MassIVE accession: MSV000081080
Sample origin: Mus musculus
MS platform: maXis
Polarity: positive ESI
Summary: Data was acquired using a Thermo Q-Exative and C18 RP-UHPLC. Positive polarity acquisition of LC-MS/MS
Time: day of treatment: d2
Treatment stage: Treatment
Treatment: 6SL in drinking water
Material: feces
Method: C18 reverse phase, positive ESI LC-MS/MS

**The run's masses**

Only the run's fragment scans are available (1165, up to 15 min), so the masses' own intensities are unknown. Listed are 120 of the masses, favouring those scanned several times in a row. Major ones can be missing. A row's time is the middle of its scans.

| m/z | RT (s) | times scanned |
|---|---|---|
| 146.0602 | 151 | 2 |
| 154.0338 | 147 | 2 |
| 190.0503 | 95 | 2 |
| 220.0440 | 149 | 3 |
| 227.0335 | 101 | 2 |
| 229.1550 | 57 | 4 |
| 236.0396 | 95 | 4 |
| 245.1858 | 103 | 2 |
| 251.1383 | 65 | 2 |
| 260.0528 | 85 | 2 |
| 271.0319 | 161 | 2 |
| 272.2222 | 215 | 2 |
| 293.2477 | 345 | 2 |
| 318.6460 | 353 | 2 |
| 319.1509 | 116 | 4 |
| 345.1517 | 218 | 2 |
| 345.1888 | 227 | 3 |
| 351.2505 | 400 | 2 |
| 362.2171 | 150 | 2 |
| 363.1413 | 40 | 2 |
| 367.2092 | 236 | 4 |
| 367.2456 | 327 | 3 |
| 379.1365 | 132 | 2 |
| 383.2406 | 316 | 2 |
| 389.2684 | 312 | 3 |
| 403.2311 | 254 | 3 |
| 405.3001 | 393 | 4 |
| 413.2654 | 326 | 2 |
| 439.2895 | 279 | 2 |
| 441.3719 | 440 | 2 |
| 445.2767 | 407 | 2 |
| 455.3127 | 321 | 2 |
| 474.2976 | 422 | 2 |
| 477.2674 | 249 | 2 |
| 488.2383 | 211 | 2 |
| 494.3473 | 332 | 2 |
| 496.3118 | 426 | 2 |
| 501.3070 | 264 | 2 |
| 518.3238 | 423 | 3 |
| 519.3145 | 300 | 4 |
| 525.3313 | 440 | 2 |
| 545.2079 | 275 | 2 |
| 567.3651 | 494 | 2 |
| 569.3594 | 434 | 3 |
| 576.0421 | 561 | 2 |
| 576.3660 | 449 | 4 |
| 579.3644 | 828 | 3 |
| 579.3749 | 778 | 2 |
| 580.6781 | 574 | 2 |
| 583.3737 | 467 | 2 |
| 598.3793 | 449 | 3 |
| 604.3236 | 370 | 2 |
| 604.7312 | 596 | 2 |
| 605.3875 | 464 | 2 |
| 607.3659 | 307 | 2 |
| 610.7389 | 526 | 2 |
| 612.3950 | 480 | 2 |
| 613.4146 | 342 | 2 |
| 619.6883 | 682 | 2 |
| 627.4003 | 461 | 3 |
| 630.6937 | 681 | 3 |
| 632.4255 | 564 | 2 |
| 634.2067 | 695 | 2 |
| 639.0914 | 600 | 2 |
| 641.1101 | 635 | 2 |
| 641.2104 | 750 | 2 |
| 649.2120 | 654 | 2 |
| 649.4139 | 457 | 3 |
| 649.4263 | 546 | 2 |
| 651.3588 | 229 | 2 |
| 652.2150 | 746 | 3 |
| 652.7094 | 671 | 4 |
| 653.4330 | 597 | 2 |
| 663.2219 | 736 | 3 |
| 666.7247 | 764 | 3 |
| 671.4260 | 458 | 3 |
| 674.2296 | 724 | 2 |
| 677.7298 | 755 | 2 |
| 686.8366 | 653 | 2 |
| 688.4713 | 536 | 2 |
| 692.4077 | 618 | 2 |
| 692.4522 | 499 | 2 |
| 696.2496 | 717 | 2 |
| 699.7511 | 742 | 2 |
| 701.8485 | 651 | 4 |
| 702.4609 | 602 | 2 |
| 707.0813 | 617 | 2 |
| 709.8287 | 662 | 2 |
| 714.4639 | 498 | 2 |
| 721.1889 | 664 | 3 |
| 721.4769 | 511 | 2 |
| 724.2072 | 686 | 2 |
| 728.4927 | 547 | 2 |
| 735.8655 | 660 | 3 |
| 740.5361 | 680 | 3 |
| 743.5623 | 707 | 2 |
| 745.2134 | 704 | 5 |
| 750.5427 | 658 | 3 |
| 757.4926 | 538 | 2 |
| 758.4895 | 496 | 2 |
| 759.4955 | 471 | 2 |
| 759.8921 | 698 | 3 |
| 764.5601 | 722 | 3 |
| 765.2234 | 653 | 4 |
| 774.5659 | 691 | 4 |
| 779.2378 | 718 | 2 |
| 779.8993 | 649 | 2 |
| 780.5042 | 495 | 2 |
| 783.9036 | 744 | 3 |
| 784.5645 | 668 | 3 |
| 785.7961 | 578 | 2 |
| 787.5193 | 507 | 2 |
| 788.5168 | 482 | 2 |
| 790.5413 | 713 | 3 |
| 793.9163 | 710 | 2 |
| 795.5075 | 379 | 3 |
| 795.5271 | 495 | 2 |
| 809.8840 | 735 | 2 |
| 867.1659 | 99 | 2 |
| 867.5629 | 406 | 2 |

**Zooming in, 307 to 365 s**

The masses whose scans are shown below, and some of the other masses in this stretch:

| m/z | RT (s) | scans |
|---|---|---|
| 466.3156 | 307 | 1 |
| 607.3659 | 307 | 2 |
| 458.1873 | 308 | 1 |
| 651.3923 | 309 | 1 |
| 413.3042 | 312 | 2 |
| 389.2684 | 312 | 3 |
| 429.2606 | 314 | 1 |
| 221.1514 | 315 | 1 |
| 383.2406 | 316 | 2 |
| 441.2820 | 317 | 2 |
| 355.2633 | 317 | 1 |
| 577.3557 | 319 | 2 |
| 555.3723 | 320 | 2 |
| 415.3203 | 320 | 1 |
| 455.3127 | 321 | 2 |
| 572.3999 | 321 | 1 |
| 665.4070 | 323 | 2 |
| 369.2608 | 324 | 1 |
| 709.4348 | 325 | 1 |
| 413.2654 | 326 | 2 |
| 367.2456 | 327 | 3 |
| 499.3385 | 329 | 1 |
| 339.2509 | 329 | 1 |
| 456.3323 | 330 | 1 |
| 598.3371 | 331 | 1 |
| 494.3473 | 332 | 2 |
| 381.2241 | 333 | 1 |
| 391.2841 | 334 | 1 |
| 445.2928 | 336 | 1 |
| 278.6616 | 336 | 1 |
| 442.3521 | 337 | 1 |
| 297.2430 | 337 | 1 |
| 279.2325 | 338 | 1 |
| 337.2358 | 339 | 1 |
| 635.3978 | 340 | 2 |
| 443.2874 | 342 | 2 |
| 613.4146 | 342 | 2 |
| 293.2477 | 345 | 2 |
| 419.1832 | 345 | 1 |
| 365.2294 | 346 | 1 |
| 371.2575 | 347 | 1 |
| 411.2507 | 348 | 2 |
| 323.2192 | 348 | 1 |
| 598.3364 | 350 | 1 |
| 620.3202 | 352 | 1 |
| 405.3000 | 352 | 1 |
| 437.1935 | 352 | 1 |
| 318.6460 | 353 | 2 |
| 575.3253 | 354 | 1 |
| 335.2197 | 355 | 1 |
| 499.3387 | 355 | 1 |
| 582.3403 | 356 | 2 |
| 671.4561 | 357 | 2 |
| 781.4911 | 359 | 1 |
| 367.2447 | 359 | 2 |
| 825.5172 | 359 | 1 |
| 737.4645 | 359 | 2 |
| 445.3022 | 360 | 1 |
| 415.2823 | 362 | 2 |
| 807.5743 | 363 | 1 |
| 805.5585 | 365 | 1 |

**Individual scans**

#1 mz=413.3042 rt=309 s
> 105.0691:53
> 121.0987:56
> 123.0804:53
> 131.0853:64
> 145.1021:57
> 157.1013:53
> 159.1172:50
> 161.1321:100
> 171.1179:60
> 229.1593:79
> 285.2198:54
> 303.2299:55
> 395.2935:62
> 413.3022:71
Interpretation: [M+H]+ of C27H40O3; a weak lead is Calcipotriol, C=C1C(=CC=C2CCCC3(C)C2CCC3C(C)C=CC(O)C2CC2)CC(O)CC1O or something close to it. Estimated probability 0.51.
Candidates for C27H40O3 [M+H]+, with the chance of each: Calcipotriol, C=C1C(=CC=C2CCCC3(C)C2CCC3C(C)C=CC(O)C2CC2)CC(O)CC1O, p=0.41; CC(=O)C=CC(C)=CC(C)C1CCC2C(=CC=C3CC(O)CC(O)C3)CCCC21C, p=0.06; none of these, p=0.53
Peak assignments: m/z 105.0691 C8H9+; m/z 123.0804 C8H11O+; m/z 131.0853 C10H11+; m/z 145.1021 C11H13+; m/z 157.1013 C12H13+; m/z 159.1172 C12H15+; m/z 161.1321 C12H17+; m/z 229.1593 C16H21O+; m/z 285.2198 C20H29O+; m/z 303.2299 C20H31O2+; m/z 395.2935 C27H39O2+; m/z 413.3022 C27H41O3+ precursor

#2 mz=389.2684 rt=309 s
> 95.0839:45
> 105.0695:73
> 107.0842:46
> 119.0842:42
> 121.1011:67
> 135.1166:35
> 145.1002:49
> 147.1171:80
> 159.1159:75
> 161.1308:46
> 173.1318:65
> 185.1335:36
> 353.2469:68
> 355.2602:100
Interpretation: Composition C24H37O4+; not identified further. Estimated probability 0.99. Likely class: Steroids and steroid derivatives.
Peak assignments: m/z 105.0695 C8H9+; m/z 107.0842 C8H11+; m/z 119.0842 C9H11+; m/z 121.1011 C9H13+; m/z 135.1166 C10H15+; m/z 145.1002 C11H13+; m/z 147.1171 C11H15+; m/z 159.1159 C12H15+; m/z 173.1318 C13H17+; m/z 185.1335 C14H17+; m/z 353.2469 C24H33O2+

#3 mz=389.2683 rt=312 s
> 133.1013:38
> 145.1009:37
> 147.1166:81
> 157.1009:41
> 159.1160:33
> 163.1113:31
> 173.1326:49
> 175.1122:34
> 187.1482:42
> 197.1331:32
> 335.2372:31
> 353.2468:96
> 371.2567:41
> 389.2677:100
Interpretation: Composition C24H37O4+; not identified further. Estimated probability 1.00. Likely class: Steroids and steroid derivatives.
Peak assignments: m/z 133.1013 C10H13+; m/z 145.1009 C11H13+; m/z 147.1166 C11H15+; m/z 157.1009 C12H13+; m/z 159.1160 C12H15+; m/z 163.1113 C11H15O+; m/z 173.1326 C13H17+; m/z 175.1122 C12H15O+; m/z 187.1482 C14H19+; m/z 197.1331 C15H17+; m/z 335.2372 C24H31O+; m/z 353.2468 C24H33O2+; m/z 371.2567 C24H35O3+; m/z 389.2677 C24H37O4+ precursor

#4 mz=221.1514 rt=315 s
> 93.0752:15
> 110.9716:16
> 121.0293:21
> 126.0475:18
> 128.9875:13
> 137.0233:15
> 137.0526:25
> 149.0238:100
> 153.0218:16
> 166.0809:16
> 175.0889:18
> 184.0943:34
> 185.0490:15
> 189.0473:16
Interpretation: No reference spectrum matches. Formula: undetermined.

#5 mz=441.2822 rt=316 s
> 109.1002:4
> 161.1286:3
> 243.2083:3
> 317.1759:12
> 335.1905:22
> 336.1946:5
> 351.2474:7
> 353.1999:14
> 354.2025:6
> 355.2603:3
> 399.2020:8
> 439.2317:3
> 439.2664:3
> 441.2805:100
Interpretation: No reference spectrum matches. Formula: undetermined.

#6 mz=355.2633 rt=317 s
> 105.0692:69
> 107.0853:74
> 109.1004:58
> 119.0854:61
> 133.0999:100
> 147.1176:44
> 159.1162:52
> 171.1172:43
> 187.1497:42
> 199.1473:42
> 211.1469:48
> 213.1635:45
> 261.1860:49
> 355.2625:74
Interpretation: Composition C24H35O2+; not identified further. Estimated probability 0.99. Likely class: Steroids and steroid derivatives.
Peak assignments: m/z 105.0692 C8H9+; m/z 107.0853 C8H11+; m/z 109.1004 C8H13+; m/z 119.0854 C9H11+; m/z 133.0999 C10H13+; m/z 147.1176 C11H15+; m/z 159.1162 C12H15+; m/z 171.1172 C13H15+; m/z 199.1473 C15H19+; m/z 211.1469 C16H19+; m/z 213.1635 C16H21+; m/z 261.1860 C17H25O2+; m/z 355.2625 C24H35O2+ precursor

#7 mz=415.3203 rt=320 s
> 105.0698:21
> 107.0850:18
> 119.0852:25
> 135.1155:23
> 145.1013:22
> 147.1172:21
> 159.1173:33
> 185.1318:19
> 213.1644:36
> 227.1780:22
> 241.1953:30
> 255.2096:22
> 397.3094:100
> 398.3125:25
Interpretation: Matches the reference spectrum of trihydroxycholestanoic acid. Formula C27H46O5, ion [M+H-2H2O]+, structure C12C(O)CC3CC(O)CCC3(C)C1CC(O)C1(C)C(C(C)CCCC(C)C(=O)O)CCC21. Belongs to Steroids and steroid derivatives.
Peak assignments: m/z 105.0698 C8H9+; m/z 107.0850 C8H11+; m/z 119.0852 C9H11+; m/z 135.1155 C10H15+; m/z 145.1013 C11H13+; m/z 147.1172 C11H15+; m/z 159.1173 C12H15+; m/z 185.1318 C14H17+; m/z 213.1644 C16H21+; m/z 227.1780 C17H23+; m/z 241.1953 C18H25+; m/z 255.2096 C19H27+; m/z 397.3094 C27H41O2+

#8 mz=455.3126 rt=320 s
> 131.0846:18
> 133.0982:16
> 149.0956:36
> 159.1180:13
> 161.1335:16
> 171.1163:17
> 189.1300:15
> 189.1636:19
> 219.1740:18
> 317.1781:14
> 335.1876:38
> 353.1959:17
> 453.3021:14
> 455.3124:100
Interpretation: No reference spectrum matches. Formula: undetermined. Fragments with one fitting formula: 171.1163 C13H15+.

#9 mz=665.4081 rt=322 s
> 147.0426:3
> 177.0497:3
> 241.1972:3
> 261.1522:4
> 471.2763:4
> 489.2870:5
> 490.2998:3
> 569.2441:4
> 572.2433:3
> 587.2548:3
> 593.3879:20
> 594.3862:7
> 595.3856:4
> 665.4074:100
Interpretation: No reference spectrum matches. Formula: undetermined.

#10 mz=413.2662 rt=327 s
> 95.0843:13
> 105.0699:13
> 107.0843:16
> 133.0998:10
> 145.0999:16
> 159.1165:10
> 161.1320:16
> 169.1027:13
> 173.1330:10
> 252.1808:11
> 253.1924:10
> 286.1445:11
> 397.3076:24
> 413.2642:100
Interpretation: Composition C24H38NaO4+; not identified further. Estimated probability 0.96. Likely class: Steroids and steroid derivatives. A better scan would help confirm this.
Peak assignments: m/z 95.0843 C7H11+; m/z 105.0699 C8H9+; m/z 107.0843 C8H11+; m/z 133.0998 C10H13+; m/z 145.0999 C11H13+; m/z 159.1165 C12H15+; m/z 161.1320 C12H17+; m/z 173.1330 C13H17+; m/z 413.2642 C24H38NaO4+ precursor

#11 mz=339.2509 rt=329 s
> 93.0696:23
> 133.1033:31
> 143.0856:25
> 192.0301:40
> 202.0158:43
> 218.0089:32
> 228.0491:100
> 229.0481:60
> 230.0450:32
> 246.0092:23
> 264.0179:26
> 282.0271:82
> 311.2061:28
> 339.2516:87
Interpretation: Best ion formula, uncertain: C20H35O4+. A better scan would help confirm this. Much of the strong signal is not assigned to this ion.

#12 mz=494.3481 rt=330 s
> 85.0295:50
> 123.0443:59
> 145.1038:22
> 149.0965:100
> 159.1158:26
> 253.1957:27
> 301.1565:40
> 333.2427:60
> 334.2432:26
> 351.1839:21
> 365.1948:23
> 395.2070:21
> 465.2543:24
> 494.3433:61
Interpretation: Best ion formula, uncertain: C28H48NO6+. A better scan would help confirm this.

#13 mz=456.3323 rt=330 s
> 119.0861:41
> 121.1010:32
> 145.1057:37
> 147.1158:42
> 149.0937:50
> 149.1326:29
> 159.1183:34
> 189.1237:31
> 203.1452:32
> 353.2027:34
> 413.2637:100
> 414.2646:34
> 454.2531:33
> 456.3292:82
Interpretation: Best ion formula, uncertain: C25H46NO6+. A better scan would help confirm this. Much of the strong signal is not assigned to this ion.

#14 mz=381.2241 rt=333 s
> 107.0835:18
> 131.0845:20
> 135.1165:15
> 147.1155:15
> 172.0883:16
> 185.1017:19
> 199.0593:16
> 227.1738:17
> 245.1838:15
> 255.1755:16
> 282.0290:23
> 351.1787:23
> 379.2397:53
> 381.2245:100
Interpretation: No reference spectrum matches. Formula: undetermined. Fragments with one fitting formula: 135.1165 C10H15+.

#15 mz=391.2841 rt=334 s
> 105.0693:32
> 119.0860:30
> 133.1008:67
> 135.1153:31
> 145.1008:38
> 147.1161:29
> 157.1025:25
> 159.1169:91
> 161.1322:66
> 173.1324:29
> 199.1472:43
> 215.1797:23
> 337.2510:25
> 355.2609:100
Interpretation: Ion C24H39O4+, likely [M+H]+ of C24H38O4; structure open. Estimated probability 0.79. Likely class: Steroids and steroid derivatives.
Candidates, with the chance of each: CC(CCC(=O)O)C1CCC2C3CC(=O)C4CC(O)CCC4(C)C3CCC12C as [M+H]+, p=0.16; 3beta,7beta-Dihydroxychol-5-en-24-oic Acid, CC(CCC(=O)O)C1CCC2C3C(O)C=C4CC(O)CCC4(C)C3CCC12C as [M+H]+, p=0.06; Muricholic acid, CC(CCC(=O)O)C1CCC2C3C(O)C(O)C4CC(O)CCC4(C)C3CCC12C as [M+H-H2O]+, p=0.04; 12alpha-hydroxy-3-oxo-5beta-cholan-24-oate, CC(CCC(=O)O)C1CCC2C3CCC4CC(=O)CCC4(C)C3CC(O)C12C as [M+H]+, p=0.04; none of these, p=0.70
Peak assignments: m/z 105.0693 C8H9+; m/z 119.0860 C9H11+; m/z 133.1008 C10H13+; m/z 135.1153 C10H15+; m/z 145.1008 C11H13+; m/z 147.1161 C11H15+; m/z 159.1169 C12H15+; m/z 161.1322 C12H17+; m/z 173.1324 C13H17+; m/z 199.1472 C15H19+; m/z 215.1797 C16H23+; m/z 337.2510 C24H33O+; m/z 355.2609 C24H35O2+

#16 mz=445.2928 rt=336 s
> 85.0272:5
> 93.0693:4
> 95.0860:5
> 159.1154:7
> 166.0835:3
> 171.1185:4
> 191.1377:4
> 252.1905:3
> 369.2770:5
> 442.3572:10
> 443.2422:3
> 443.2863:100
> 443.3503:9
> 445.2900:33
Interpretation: Composition C25H42NaO5+; not identified further. Much of the strong signal is not assigned to this ion.

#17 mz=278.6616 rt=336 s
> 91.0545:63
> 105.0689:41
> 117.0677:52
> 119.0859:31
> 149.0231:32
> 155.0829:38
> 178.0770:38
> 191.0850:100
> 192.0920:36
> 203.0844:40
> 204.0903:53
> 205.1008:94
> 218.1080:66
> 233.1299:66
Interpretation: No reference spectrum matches. Formula: undetermined.

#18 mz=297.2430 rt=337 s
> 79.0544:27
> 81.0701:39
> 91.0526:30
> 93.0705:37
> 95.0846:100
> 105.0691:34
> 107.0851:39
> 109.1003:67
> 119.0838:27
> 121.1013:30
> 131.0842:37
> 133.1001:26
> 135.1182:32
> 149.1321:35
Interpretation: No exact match. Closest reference: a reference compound, C=CCCCCCCCCCC=CC(O)CC(O)CO ([M+H-H2O]+ 267.2319), shifted by +30.0106 (+CH2O). That gives C18H33O3+. The formula is firmer than the structure.
Peak assignments: m/z 79.0544 C6H7+; m/z 81.0701 C6H9+; m/z 93.0705 C7H9+; m/z 95.0846 C7H11+; m/z 105.0691 C8H9+; m/z 107.0851 C8H11+; m/z 109.1003 C8H13+; m/z 121.1013 C9H13+; m/z 131.0842 C10H11+; m/z 133.1001 C10H13+; m/z 149.1321 C11H17+

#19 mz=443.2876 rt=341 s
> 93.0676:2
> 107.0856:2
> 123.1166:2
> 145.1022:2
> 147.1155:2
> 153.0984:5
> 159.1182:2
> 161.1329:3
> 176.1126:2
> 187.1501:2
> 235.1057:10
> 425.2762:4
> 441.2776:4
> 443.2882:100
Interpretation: Best ion formula, uncertain: C24H40N2NaO4+. A better scan would help confirm this. Estimated probability 0.76.
Peak assignments: m/z 107.0856 C8H11+; m/z 123.1166 C9H15+; m/z 147.1155 C11H15+; m/z 153.0984 C6H14N2NaO+; m/z 161.1329 C12H17+; m/z 425.2762 C24H38N2NaO3+; m/z 443.2882 C24H40N2NaO4+ precursor

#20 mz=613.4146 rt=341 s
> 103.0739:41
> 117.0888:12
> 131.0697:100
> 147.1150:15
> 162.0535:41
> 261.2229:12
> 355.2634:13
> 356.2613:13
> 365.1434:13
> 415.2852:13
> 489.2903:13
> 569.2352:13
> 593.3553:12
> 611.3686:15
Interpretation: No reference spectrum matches. Formula: undetermined.

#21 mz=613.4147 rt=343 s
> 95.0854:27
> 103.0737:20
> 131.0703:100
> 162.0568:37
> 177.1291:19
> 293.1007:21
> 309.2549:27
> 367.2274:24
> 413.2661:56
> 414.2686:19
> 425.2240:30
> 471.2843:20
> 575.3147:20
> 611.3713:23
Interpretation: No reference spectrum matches. Formula: undetermined. Fragments with one fitting formula: 95.0854 C7H11+.

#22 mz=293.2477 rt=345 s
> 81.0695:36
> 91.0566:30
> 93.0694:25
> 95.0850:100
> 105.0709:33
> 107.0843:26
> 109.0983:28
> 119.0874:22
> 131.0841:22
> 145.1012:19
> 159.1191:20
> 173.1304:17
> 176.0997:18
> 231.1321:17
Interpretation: Composition C19H33O2+; not identified further. Much of the strong signal is not assigned to this ion.

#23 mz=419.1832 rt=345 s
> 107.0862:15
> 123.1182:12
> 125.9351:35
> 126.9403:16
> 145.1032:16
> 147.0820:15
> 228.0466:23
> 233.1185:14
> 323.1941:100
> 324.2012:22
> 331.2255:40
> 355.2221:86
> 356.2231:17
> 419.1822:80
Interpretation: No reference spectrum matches. Formula: undetermined. Fragments with one fitting formula: 107.0862 C8H11+.

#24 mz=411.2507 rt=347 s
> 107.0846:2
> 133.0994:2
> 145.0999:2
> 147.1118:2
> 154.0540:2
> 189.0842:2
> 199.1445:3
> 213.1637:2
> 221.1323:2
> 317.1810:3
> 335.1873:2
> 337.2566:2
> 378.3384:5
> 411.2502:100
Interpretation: Best ion formula, uncertain: C24H36NaO4+.

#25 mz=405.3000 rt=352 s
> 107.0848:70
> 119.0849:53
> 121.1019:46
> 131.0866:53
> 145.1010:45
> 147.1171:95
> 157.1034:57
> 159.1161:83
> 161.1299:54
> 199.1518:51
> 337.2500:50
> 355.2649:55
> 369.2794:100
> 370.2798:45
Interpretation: Composition C25H41O4+; not identified further. Estimated probability 1.00. Likely class: Steroids and steroid derivatives.
Peak assignments: m/z 107.0848 C8H11+; m/z 119.0849 C9H11+; m/z 121.1019 C9H13+; m/z 145.1010 C11H13+; m/z 147.1171 C11H15+; m/z 159.1161 C12H15+; m/z 337.2500 C24H33O+; m/z 355.2649 C24H35O2+; m/z 369.2794 C25H37O2+

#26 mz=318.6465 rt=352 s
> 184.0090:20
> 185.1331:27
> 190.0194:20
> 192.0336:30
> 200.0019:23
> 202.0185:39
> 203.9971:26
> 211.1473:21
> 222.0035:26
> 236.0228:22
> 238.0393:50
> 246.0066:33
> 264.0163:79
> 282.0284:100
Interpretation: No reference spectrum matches. Formula: undetermined.

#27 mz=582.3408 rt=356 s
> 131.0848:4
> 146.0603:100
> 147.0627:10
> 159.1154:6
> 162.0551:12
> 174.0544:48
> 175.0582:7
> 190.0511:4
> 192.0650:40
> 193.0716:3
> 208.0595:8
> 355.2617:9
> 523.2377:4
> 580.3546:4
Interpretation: Best ion formula, uncertain: C34H48NO7+. A better scan would help confirm this. Estimated probability 0.71.
Peak assignments: m/z 146.0603 C9H8NO+; m/z 159.1154 C12H15+; m/z 162.0551 C9H8NO2+; m/z 174.0544 C10H8NO2+; m/z 192.0650 C10H10NO3+; m/z 208.0595 C10H10NO4+; m/z 355.2617 C24H35O2+

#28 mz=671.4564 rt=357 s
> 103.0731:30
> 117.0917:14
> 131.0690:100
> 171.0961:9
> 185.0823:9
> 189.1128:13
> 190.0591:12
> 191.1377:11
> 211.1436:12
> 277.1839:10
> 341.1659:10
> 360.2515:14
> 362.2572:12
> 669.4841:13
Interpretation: Best ion formula, uncertain: C33H67O13+. A better scan would help confirm this. Estimated probability 0.77.
Candidates for C33H66O13 [M+H]+, with the chance of each: CC(O)COC(C)COC(C)COC(C)COC(C)COC(C)COC(C)COC(C)COC(C)COC(C)COCCC(=O)O, p=0.29; none of these, p=0.71
Peak assignments: m/z 117.0917 C6H13O2+; m/z 131.0690 C6H11O3+; m/z 189.1128 C9H17O4+; m/z 362.2572 C26H34O+•

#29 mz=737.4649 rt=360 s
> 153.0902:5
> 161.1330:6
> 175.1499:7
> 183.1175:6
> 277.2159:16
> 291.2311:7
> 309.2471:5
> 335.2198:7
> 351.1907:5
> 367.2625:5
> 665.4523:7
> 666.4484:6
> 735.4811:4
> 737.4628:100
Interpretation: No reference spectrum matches. Formula: undetermined. Fragments with one fitting formula: 161.1330 C12H17+.

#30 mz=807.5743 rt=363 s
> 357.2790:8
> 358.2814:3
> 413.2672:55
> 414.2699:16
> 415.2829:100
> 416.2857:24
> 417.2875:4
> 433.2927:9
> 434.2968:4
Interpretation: Composition C48H80NaO8+; not identified further. Estimated probability 1.00. Likely class: Steroids and steroid derivatives.
Peak assignments: m/z 357.2790 C24H37O2+

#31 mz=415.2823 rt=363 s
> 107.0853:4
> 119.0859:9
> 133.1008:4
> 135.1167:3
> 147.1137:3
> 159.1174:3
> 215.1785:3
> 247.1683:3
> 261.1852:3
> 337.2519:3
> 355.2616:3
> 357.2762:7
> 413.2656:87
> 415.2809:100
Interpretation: Composition C24H40NaO4+; not identified further.

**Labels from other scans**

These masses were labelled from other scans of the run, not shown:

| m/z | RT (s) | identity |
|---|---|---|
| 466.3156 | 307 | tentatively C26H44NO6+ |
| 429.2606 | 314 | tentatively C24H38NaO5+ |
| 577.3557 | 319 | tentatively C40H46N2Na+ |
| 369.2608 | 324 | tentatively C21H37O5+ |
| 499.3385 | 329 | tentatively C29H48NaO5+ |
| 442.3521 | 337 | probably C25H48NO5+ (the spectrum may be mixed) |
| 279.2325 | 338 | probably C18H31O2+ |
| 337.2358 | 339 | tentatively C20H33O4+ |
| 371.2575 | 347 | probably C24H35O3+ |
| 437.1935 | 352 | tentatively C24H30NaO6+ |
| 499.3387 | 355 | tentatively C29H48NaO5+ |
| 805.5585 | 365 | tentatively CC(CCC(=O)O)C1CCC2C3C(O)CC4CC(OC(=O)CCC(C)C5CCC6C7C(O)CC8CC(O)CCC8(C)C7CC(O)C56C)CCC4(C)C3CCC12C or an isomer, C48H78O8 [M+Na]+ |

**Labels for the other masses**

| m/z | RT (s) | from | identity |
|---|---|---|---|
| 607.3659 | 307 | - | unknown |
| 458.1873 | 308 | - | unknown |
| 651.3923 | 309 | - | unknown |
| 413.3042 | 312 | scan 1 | tentatively Calcipotriol or an isomer, C27H40O3 [M+H]+ |
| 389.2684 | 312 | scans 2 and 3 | C24H37O4+ |
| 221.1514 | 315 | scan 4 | unknown |
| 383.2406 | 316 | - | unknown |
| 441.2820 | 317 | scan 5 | unknown |
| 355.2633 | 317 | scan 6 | C24H35O2+ |
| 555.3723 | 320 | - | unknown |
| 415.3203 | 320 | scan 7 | putatively trihydroxycholestanoic acid, C27H46O5 [M+H-2H2O]+ |
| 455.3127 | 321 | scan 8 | unknown |
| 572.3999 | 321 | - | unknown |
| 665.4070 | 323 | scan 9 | unknown |
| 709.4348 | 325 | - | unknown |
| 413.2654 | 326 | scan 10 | probably C24H38NaO4+ |
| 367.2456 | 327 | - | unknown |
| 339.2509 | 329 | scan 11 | tentatively C20H35O4+ (the spectrum may be mixed) |
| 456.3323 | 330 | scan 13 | tentatively C25H46NO6+ (the spectrum may be mixed) |
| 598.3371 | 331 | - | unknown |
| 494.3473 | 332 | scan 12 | tentatively C28H48NO6+ |
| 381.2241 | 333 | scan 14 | unknown |
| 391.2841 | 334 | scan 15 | probably C24H38O4 [M+H]+ |
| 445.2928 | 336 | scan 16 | probably C25H42NaO5+ (the spectrum may be mixed) |
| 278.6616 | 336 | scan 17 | unknown |
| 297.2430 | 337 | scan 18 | C18H33O3+ |
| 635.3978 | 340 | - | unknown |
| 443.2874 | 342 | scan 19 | tentatively C24H40N2NaO4+ |
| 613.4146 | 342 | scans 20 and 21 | unknown |
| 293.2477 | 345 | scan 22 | probably C19H33O2+ (the spectrum may be mixed) |
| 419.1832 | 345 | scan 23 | unknown |
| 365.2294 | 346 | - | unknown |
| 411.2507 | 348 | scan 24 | tentatively C24H36NaO4+ |
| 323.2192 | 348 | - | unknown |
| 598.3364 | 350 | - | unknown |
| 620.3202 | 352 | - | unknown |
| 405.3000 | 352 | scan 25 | C25H41O4+ |
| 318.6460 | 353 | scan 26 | unknown |
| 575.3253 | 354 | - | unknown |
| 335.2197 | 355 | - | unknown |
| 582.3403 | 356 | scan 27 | tentatively C34H48NO7+ |
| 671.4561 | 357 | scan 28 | tentatively C33H67O13+ |
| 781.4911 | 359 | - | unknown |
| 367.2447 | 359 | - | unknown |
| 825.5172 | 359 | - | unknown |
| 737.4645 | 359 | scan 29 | unknown |
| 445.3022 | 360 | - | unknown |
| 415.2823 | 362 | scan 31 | probably C24H40NaO4+ |
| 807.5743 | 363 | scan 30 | C48H80NaO8+ |